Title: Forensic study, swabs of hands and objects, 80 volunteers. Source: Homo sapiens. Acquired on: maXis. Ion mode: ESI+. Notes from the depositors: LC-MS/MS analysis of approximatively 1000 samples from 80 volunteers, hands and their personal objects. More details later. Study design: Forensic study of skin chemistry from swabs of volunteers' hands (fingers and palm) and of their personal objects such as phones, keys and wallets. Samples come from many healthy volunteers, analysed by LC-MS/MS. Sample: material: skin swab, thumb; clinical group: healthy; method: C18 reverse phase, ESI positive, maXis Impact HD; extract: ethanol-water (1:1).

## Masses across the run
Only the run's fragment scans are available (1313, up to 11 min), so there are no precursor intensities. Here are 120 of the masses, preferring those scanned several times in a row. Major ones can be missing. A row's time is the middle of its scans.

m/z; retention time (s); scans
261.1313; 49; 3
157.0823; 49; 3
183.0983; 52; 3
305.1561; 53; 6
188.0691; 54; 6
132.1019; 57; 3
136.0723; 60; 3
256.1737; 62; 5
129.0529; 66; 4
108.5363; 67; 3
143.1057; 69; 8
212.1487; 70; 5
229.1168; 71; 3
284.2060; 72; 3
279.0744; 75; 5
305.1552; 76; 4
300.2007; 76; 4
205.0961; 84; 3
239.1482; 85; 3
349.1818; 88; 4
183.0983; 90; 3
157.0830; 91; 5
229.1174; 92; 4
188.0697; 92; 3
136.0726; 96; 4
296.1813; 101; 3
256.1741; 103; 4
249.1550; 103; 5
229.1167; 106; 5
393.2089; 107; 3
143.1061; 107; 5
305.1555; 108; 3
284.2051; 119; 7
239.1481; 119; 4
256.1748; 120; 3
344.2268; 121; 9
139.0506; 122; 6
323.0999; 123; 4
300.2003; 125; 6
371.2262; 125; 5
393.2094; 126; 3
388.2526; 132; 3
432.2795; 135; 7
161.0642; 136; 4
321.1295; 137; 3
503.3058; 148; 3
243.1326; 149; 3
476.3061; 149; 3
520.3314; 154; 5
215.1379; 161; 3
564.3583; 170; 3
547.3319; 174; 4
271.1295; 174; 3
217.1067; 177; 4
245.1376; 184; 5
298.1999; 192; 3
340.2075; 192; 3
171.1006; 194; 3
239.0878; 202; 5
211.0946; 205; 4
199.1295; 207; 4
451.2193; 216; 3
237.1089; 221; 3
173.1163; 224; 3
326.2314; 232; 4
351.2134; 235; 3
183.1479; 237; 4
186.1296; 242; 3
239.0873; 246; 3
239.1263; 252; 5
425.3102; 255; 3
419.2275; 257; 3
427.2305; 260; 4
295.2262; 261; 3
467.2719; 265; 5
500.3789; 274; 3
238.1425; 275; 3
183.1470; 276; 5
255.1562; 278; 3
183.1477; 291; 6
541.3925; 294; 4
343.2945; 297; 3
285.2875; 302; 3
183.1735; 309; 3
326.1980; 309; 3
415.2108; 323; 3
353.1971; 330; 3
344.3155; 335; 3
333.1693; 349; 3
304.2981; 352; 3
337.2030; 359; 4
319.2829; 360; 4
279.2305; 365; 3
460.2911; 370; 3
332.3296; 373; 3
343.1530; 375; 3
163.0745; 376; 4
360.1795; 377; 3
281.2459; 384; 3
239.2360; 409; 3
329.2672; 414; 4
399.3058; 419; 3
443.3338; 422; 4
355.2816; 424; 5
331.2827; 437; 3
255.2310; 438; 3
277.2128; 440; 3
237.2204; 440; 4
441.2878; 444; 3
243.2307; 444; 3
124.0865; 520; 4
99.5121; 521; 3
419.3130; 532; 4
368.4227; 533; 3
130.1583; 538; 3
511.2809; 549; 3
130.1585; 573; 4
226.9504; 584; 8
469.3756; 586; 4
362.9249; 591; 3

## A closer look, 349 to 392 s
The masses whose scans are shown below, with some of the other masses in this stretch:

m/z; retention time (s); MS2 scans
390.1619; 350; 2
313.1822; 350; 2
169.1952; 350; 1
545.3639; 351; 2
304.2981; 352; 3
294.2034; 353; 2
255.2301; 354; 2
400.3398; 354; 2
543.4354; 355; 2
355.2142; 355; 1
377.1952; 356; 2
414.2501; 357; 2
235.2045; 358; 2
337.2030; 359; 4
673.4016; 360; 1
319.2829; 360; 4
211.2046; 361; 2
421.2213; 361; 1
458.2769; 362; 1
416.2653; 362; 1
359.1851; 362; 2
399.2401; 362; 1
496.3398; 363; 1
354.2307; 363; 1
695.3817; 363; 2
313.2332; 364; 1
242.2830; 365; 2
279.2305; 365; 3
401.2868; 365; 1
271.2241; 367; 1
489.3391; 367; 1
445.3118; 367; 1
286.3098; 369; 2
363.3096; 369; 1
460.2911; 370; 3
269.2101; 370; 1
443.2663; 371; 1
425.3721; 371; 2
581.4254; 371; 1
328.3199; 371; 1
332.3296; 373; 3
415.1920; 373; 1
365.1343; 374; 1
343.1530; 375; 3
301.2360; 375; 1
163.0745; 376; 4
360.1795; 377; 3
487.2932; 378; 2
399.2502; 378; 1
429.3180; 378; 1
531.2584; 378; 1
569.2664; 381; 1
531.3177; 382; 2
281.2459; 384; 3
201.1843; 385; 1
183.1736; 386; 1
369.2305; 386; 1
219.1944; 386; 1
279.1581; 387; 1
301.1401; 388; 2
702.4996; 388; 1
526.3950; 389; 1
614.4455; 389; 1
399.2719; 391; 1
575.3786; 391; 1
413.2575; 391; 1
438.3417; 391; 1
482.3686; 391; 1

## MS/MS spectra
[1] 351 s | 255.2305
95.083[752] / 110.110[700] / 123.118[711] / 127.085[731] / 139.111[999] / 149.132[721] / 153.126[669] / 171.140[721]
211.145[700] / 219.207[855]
No confident match or formula.

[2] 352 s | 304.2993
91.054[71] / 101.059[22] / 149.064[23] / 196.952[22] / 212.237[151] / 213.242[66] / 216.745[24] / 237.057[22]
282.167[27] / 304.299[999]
Ion formula C21H38N+; adduct and structure open.

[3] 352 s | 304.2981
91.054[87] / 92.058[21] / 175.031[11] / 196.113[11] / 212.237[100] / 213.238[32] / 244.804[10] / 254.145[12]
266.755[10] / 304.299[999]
Ion formula C21H38N+; adduct and structure open. Likely class: Benzene and substituted derivatives.
Annotated peaks:
- 304.299: C21H38N+ precursor
- 212.237: C14H30N+ (loss of C7H8)
- 91.054: C7H7+

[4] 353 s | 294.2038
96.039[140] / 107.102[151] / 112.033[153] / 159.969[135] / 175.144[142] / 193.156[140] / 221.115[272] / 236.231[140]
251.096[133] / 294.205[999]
Ion formula C15H29NNaO3+; adduct and structure open. Another ion of the same compound would help confirm this.

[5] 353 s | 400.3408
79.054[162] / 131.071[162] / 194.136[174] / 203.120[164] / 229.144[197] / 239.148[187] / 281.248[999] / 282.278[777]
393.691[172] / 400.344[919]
Fragments with one fitting formula: 131.071 C6H11O3+, 79.054 C6H7+. Tentative formulas, best first: C23H46NO4+, score 0.22.

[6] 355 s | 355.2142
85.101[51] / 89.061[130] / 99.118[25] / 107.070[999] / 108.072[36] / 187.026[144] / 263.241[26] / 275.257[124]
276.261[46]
Likely 2-(2-dodecoxyethoxy)ethyl hydrogen sulfate, CCCCCCCCCCCCOCCOCCOS(=O)(=O)O or a close isomer (C16H34O6S, [M+H]+). Likely class: Organic sulfuric acids and derivatives.
Annotated peaks:
- 275.257: C16H35O3+ (loss of SO3)
- 187.026: C4H11O6S+ (loss of C12H24)
- 107.070: C4H11O3+
- 85.101: C6H13+

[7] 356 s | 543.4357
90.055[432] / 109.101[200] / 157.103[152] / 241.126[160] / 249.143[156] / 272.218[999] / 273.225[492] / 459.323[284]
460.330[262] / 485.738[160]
Ion formula C30H59N2O6+; adduct and structure open. A better scan would help confirm this. Some main peaks are unassigned, so the spectrum may be mixed.

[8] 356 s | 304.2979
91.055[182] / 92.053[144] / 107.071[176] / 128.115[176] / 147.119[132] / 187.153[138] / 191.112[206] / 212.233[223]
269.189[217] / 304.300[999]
Best ion formula, uncertain: C21H38N+. Some main peaks are unassigned, so the spectrum may be mixed.

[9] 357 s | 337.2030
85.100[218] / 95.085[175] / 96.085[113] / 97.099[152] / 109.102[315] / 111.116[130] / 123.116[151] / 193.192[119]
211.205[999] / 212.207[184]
Best ion formula, uncertain: C16H33O5S+. Another ion of the same compound would help confirm this.
Annotated peaks:
- 211.205: C14H27O+ (loss of C2H6O4S)
- 123.116: C9H15+
- 111.116: C8H15+
- 109.102: C8H13+
- 95.085: C7H11+

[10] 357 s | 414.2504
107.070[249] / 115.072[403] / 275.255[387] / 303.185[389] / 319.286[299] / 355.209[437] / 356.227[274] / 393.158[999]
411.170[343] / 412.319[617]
Best ion formula, uncertain: C18H40NO7S+. A better scan would help confirm this. Some main peaks are unassigned, so the spectrum may be mixed.

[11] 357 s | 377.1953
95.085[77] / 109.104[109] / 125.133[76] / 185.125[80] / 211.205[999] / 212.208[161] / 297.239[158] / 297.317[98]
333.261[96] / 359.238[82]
Appears at about the same time as scan 6, and together they fit one molecule, C16H34O6S, as [M+H]+ there and [M+Na]+ here. From this scan alone: Mass differences fit SO3 to 297.239. Fragments with one fitting formula: 95.085 C7H11+. Tentative formulas, best first: C21H29O6+, score 0.47.

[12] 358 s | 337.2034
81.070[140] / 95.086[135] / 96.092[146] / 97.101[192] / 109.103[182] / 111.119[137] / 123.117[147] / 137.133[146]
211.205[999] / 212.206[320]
Best ion formula, uncertain: C16H33O5S+. Another ion of the same compound would help confirm this.
Annotated peaks:
- 211.205: C14H27O+ (loss of C2H6O4S)
- 123.117: C9H15+
- 97.101: C7H13+
- 95.086: C7H11+
- 81.070: C6H9+

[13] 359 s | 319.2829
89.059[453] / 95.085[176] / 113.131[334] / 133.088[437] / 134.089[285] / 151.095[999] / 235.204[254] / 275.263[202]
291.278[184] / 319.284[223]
Likely formula C18H38O4 ([M+H]+, ion C18H39O4+). Some main peaks are unassigned, so the spectrum may be mixed.

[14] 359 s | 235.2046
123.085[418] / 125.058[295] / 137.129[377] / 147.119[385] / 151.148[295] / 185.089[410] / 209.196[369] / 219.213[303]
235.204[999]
Ion formula C16H27O+; adduct and structure open. A better scan would help confirm this. Some main peaks are unassigned, so the spectrum may be mixed.

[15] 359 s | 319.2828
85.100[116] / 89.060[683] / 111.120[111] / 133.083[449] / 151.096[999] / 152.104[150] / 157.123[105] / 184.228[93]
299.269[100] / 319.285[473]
[M+H]+ of C18H38O4; a weak lead is Triethylene Glycol Monododecyl Ether, CCCCCCCCCCCCOCCOCCOCCO or something close to it. Likely class: Organooxygen compounds.
Annotated peaks:
- 319.285: C18H39O4+ precursor
- 151.096: C6H15O4+ (loss of C12H24)
- 85.100: C6H13+
Possible structures for C18H38O4 [M+H]+ (probability):
- Triethylene Glycol Monododecyl Ether, CCCCCCCCCCCCOCCOCCOCCO (40%)
- none of these (60%)

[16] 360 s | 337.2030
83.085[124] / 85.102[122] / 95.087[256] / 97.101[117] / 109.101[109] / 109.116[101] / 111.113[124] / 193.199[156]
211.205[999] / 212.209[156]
Best ion formula, uncertain: C16H33O5S+.
Annotated peaks:
- 211.205: C14H27O+ (loss of C2H6O4S)
- 109.101: C8H13+
- 97.101: C7H13+
- 85.102: C6H13+
- 83.085: C6H11+
Possible structures for C16H32O5S [M+H]+ (probability):
- 2-tetradecanoyloxyethanesulfonic acid, CCCCCCCCCCCCCC(=O)OCCS(=O)(=O)O (8%)
- 2-hydroxyethylsulfonyl tetradecanoate, CCCCCCCCCCCCCC(=O)OS(=O)(=O)CCO (5%)
- none of these (87%)

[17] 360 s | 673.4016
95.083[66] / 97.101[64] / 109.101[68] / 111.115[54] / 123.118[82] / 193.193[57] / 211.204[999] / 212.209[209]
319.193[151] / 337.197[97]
Fragments with one fitting formula: 109.101 C8H13+, 97.101 C7H13+.

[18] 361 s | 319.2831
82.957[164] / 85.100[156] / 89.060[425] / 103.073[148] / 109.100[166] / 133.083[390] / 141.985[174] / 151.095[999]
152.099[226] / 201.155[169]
Likely formula C18H38O4 ([M+H]+, ion C18H39O4+). Some main peaks are unassigned, so the spectrum may be mixed.

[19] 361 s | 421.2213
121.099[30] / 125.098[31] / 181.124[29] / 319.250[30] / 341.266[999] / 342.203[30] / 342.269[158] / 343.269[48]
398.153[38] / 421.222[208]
[M+Na]+ of C18H38O7S; a weak lead is 2-[2-(2-dodecoxyethoxy)ethoxy]ethyl hydrogen sulfate, CCCCCCCCCCCCOCCOCCOCCOS(=O)(=O)O or something close to it. Likely class: Organic sulfuric acids and derivatives.
Annotated peaks:
- 421.222: C18H38NaO7S+ precursor
- 341.266: C18H38NaO4+ (loss of SO3)

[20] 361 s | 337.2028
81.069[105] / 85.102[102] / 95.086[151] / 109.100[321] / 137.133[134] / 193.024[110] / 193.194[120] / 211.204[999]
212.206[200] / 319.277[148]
Best ion formula, uncertain: C16H33O5S+. Another ion of the same compound would help confirm this.
Annotated peaks:
- 211.204: C14H27O+ (loss of C2H6O4S)
- 193.194: C14H25+
- 137.133: C10H17+
- 95.086: C7H11+
- 85.102: C6H13+
- 81.069: C6H9+

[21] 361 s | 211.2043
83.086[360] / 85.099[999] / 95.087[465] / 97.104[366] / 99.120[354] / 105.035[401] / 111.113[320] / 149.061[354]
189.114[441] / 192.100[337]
Best ion formula, uncertain: C14H27O+. Some main peaks are unassigned, so the spectrum may be mixed.

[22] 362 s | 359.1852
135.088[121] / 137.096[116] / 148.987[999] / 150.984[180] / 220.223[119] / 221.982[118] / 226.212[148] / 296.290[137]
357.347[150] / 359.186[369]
Best ion formula, uncertain: C16H32NaO5S+.

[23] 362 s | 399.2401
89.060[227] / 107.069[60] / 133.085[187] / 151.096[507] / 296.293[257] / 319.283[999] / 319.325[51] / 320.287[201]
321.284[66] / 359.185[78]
Elutes with scan 19, and together they fit one molecule, C18H38O7S, as [M+Na]+ there and [M+H]+ here. The ion is then C18H39O7S+.
Annotated peaks:
- 319.283: C18H39O4+ (loss of SO3)
- 151.096: C6H15O4+
- 133.085: C6H13O3+
- 107.069: C4H11O3+
- 89.060: C4H9O2+
Possible structures for C18H38O7S [M+H]+ (probability):
- 2-[2-(2-dodecoxyethoxy)ethoxy]ethyl hydrogen sulfate, CCCCCCCCCCCCOCCOCCOCCOS(=O)(=O)O (50%)
- none of these (50%)

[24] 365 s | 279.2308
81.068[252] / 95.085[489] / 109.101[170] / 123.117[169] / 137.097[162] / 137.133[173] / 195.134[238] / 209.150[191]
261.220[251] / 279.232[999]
Ion formula C18H31O2+; adduct and structure open.

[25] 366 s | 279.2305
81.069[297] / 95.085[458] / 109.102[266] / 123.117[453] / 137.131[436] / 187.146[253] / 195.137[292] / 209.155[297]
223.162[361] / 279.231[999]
Ion formula C18H31O2+; adduct and structure open. Some main peaks are unassigned, so the spectrum may be mixed.

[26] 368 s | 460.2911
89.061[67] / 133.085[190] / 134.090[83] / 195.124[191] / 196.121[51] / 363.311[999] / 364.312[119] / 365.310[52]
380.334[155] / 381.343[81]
Best ion formula, uncertain: C20H46NO8S+. Another ion of the same compound would help confirm this.
Annotated peaks:
- 363.311: C20H43O5+ (loss of H3NO3S)
- 195.124: C11H17NO2+•
- 133.085: C6H13O3+

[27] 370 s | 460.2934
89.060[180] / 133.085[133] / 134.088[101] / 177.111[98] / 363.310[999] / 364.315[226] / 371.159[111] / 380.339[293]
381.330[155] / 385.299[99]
[M+NH4]+ of C20H42O8S; a weak lead is CCCCCCCCCCCCOCCOCCOCCOCCOS(=O)(=O)O or something close to it. Likely class: Organic sulfuric acids and derivatives. A better scan would help confirm this.
Annotated peaks:
- 363.310: C20H43O5+ (loss of H3NO3S)
- 177.111: C8H17O4+
- 133.085: C6H13O3+
- 89.060: C4H9O2+

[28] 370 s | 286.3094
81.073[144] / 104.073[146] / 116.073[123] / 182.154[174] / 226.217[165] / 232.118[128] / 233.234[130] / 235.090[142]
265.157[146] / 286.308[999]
Best ion formula, uncertain: C18H40NO+. A better scan would help confirm this. Some main peaks are unassigned, so the spectrum may be mixed.

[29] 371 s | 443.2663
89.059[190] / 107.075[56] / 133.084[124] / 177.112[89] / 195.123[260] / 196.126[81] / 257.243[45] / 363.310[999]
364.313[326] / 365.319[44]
Comes out with scan 27, and the two masses fit one molecule, C20H42O8S, as [M+NH4]+ there and [M+H]+ here. Likely CCCCCCCCCCCCOCCOCCOCCOCCOS(=O)(=O)O or a close isomer (C20H42O8S, [M+H]+). Likely class: Organic sulfuric acids and derivatives.
Annotated peaks:
- 363.310: C20H43O5+ (loss of SO3)
- 195.123: C8H19O5+
- 177.112: C8H17O4+
- 89.059: C4H9O2+

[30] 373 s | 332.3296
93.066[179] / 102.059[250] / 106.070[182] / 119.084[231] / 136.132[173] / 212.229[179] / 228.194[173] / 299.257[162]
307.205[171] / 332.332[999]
Best ion formula, uncertain: C23H42N+. A better scan would help confirm this. Some main peaks are unassigned, so the spectrum may be mixed.

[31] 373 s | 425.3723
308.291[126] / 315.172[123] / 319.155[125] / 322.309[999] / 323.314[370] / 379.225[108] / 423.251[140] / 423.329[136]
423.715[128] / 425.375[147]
Ion formula C25H49N2O3+; adduct and structure open. A better scan would help confirm this. Some main peaks are unassigned, so the spectrum may be mixed.

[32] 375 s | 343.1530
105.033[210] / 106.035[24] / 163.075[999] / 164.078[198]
Best ion formula, uncertain: C20H23O5+. A better scan would help confirm this.
Annotated peaks:
- 163.075: C10H11O2+ (loss of C10H12O3)
- 105.033: C7H5O+

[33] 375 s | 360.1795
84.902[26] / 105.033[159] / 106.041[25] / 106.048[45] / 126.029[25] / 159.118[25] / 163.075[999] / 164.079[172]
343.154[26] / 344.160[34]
Ion formula C20H26NO5+; adduct and structure open. A better scan would help confirm this.
Annotated peaks:
- 163.075: C10H11O2+ (loss of C10H15NO3)
- 105.033: C7H5O+

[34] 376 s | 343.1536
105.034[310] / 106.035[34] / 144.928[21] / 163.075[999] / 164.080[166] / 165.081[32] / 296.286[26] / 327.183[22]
Best ion formula, uncertain: C20H23O5+. A better scan would help confirm this.
Annotated peaks:
- 163.075: C10H11O2+ (loss of C10H12O3)
- 105.034: C7H5O+

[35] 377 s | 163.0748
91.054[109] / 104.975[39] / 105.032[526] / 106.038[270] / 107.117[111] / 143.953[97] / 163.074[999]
Likely formula C10H10O2 ([M+H]+, ion C10H11O2+). A better scan would help confirm this.
Annotated peaks:
- 163.074: C10H11O2+ precursor
- 105.032: C7H5O+ (loss of C3H6O)
- 91.054: C7H7+ (loss of C3H4O2)
Possible structures for C10H10O2 [M+H]+ (probability):
- Benzoylacetone, CC(=O)CC(=O)c1ccccc1 (37%)
- Allyl benzoate, C=CCOC(=O)c1ccccc1 (12%)
- 3-methyl-2,4-benzodioxepine, CC1OC=c2ccccc2=CO1 (9%)
- none of these (42%)

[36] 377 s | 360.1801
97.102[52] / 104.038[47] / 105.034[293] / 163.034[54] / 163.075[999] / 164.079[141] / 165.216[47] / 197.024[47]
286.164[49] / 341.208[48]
Ion formula C20H26NO5+; adduct and structure open. Likely class: Benzene and substituted derivatives.
Annotated peaks:
- 163.075: C10H11O2+ (loss of C10H15NO3)
- 105.034: C7H5O+
- 97.102: C7H13+

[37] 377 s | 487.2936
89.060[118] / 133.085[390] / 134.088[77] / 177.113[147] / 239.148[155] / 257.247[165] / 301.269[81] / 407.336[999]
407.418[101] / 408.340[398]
Likely C12-alkyl-5-ethoxy-sulfate, CCCCCCCCCCCCOCCOCCOCCOCCOCCOS(=O)(=O)O or a close isomer (C22H46O9S, [M+H]+). Likely class: Organic sulfuric acids and derivatives.
Annotated peaks:
- 407.336: C22H47O6+ (loss of SO3)
- 257.247: C16H33O2+
- 239.148: C10H23O6+
- 177.113: C8H17O4+
- 133.085: C6H13O3+
- 89.060: C4H9O2+

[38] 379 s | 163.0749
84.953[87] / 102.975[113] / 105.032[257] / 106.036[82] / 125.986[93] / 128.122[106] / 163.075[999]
Likely formula C10H10O2 ([M+H]+, ion C10H11O2+).

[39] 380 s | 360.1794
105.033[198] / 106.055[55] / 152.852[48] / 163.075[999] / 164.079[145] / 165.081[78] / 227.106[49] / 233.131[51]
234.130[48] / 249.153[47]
Ion formula C20H26NO5+; adduct and structure open.
Annotated peaks:
- 233.131: C18H17+
- 227.106: C15H15O2+ (loss of C5H11NO3)
- 163.075: C10H11O2+ (loss of C10H15NO3)
- 105.033: C7H5O+

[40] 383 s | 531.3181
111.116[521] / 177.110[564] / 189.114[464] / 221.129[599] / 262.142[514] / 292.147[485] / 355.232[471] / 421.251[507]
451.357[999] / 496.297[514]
Best ion formula, uncertain: C24H51O10S+. A better scan would help confirm this. Some main peaks are unassigned, so the spectrum may be mixed.

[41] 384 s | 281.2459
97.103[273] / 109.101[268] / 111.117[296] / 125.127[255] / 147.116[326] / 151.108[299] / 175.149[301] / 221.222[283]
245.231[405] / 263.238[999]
Ion formula C18H33O2+; adduct and structure open. Some main peaks are unassigned, so the spectrum may be mixed.

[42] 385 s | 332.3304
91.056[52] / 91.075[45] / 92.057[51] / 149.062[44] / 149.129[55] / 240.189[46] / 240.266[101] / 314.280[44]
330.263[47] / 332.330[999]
Best ion formula, uncertain: C23H42N+.

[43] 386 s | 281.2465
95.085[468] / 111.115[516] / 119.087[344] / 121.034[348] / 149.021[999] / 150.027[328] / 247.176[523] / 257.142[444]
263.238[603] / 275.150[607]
Fragments with one fitting formula: 95.085 C7H11+.

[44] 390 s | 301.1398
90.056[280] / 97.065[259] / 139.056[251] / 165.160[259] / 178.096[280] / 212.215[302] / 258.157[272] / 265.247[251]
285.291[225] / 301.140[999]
Best ion formula, uncertain: C16H22NaO4+. Another ion of the same compound would help confirm this. Some main peaks are unassigned, so the spectrum may be mixed.

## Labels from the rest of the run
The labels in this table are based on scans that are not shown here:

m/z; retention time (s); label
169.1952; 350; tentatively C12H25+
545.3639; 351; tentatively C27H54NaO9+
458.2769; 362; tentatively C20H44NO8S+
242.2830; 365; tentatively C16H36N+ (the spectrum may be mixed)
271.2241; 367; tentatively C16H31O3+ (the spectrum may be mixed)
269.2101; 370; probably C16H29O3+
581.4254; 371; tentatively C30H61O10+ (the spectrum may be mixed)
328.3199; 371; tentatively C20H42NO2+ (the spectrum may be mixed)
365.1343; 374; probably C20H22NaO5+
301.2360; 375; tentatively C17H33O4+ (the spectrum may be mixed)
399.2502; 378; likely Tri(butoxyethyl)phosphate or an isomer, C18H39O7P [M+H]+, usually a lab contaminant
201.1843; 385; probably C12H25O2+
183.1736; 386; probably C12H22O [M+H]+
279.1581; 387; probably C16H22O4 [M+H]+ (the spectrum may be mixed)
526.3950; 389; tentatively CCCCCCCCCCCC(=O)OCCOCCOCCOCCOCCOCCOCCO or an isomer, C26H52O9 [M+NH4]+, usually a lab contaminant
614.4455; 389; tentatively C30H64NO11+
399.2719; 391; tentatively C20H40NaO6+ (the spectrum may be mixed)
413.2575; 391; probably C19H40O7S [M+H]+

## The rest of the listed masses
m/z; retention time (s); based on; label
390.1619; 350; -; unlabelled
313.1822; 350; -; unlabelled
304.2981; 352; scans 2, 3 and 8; probably C21H38N+
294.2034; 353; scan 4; probably C15H29NNaO3+
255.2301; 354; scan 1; unlabelled
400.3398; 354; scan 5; unlabelled
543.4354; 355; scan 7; probably C30H59N2O6+ (the spectrum may be mixed)
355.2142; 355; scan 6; likely 2-(2-dodecoxyethoxy)ethyl hydrogen sulfate or an isomer, C16H34O6S [M+H]+, usually a lab contaminant
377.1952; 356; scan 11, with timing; probably [M+Na]+ of the molecule that gives 355.2142 (likely 2-(2-dodecoxyethoxy)ethyl hydrogen sulfate or an isomer), usually a lab contaminant
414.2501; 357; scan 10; tentatively C18H40NO7S+ (the spectrum may be mixed)
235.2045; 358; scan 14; probably C16H27O+ (the spectrum may be mixed)
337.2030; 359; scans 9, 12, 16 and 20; tentatively C16H33O5S+
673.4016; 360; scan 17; unlabelled
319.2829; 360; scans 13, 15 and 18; tentatively Triethylene Glycol Monododecyl Ether or an isomer, C18H38O4 [M+H]+, usually a lab contaminant
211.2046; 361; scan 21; tentatively C14H27O+ (the spectrum may be mixed)
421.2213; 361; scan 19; tentatively 2-[2-(2-dodecoxyethoxy)ethoxy]ethyl hydrogen sulfate or an isomer, C18H38O7S [M+Na]+, usually a lab contaminant
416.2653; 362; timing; probably [M+NH4]+ of the molecule that gives 421.2213 (C18H38O7S), usually a lab contaminant
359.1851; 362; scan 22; tentatively C16H32NaO5S+
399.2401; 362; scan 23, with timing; probably [M+H]+ of the molecule that gives 421.2213 (C18H38O7S), usually a lab contaminant
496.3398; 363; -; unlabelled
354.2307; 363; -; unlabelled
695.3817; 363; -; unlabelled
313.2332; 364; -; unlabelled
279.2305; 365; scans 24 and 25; probably C18H31O2+
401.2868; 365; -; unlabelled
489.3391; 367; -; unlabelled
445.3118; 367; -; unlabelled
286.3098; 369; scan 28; tentatively C18H40NO+ (the spectrum may be mixed)
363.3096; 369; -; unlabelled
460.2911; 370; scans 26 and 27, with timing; probably [M+NH4]+ of the molecule that gives 443.2663 (likely CCCCCCCCCCCCOCCOCCOCCOCCOS(=O)(=O)O or an isomer), usually a lab contaminant
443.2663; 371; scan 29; likely CCCCCCCCCCCCOCCOCCOCCOCCOS(=O)(=O)O or an isomer, C20H42O8S [M+H]+, usually a lab contaminant
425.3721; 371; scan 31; probably C25H49N2O3+ (the spectrum may be mixed)
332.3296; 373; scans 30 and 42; tentatively C23H42N+ (the spectrum may be mixed)
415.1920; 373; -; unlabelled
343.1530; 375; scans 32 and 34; tentatively C20H23O5+
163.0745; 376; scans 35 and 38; probably C10H10O2 [M+H]+
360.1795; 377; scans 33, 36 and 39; probably C20H26NO5+
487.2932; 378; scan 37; likely C12-alkyl-5-ethoxy-sulfate or an isomer, C22H46O9S [M+H]+, usually a lab contaminant
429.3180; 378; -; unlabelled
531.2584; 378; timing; probably [M+2Na-H]+ of the molecule that gives 487.2932 (likely C12-alkyl-5-ethoxy-sulfate or an isomer), usually a lab contaminant
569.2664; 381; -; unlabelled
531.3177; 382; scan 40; tentatively C24H51O10S+ (the spectrum may be mixed), in a PEG-type series, so probably a contaminant
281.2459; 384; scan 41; probably C18H33O2+ (the spectrum may be mixed)
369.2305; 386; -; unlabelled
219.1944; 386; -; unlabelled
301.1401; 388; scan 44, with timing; probably [M+Na]+ of the molecule that gives 279.1581 (C16H22O4)
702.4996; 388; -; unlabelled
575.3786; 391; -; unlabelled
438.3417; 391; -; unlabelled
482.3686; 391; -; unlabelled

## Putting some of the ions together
- At 355 s, 2 masses probably come from one molecule, likely 2-(2-dodecoxyethoxy)ethyl hydrogen sulfate or an isomer (C16H34O6S), usually a lab contaminant: 355.2142 [M+H]+ and 377.1952 [M+Na]+.
- At 361 s, 3 masses probably come from one molecule, tentatively 2-[2-(2-dodecoxyethoxy)ethoxy]ethyl hydrogen sulfate or an isomer (C18H38O7S), usually a lab contaminant: 421.2213 [M+Na]+, 399.2401 [M+H]+ and 416.2653 [M+NH4]+.
- At 371 s, 2 masses probably come from one molecule, likely CCCCCCCCCCCCOCCOCCOCCOCCOS(=O)(=O)O or an isomer (C20H42O8S), usually a lab contaminant: 443.2663 [M+H]+ and 460.2911 [M+NH4]+.
- At 378 s, 2 masses probably come from one molecule, likely C12-alkyl-5-ethoxy-sulfate or an isomer (C22H46O9S), usually a lab contaminant: 487.2932 [M+H]+ and 531.2584 [M+2Na-H]+.
- At 387 s, 2 masses probably come from one molecule, C16H22O4: 279.1581 [M+H]+ and 301.1401 [M+Na]+.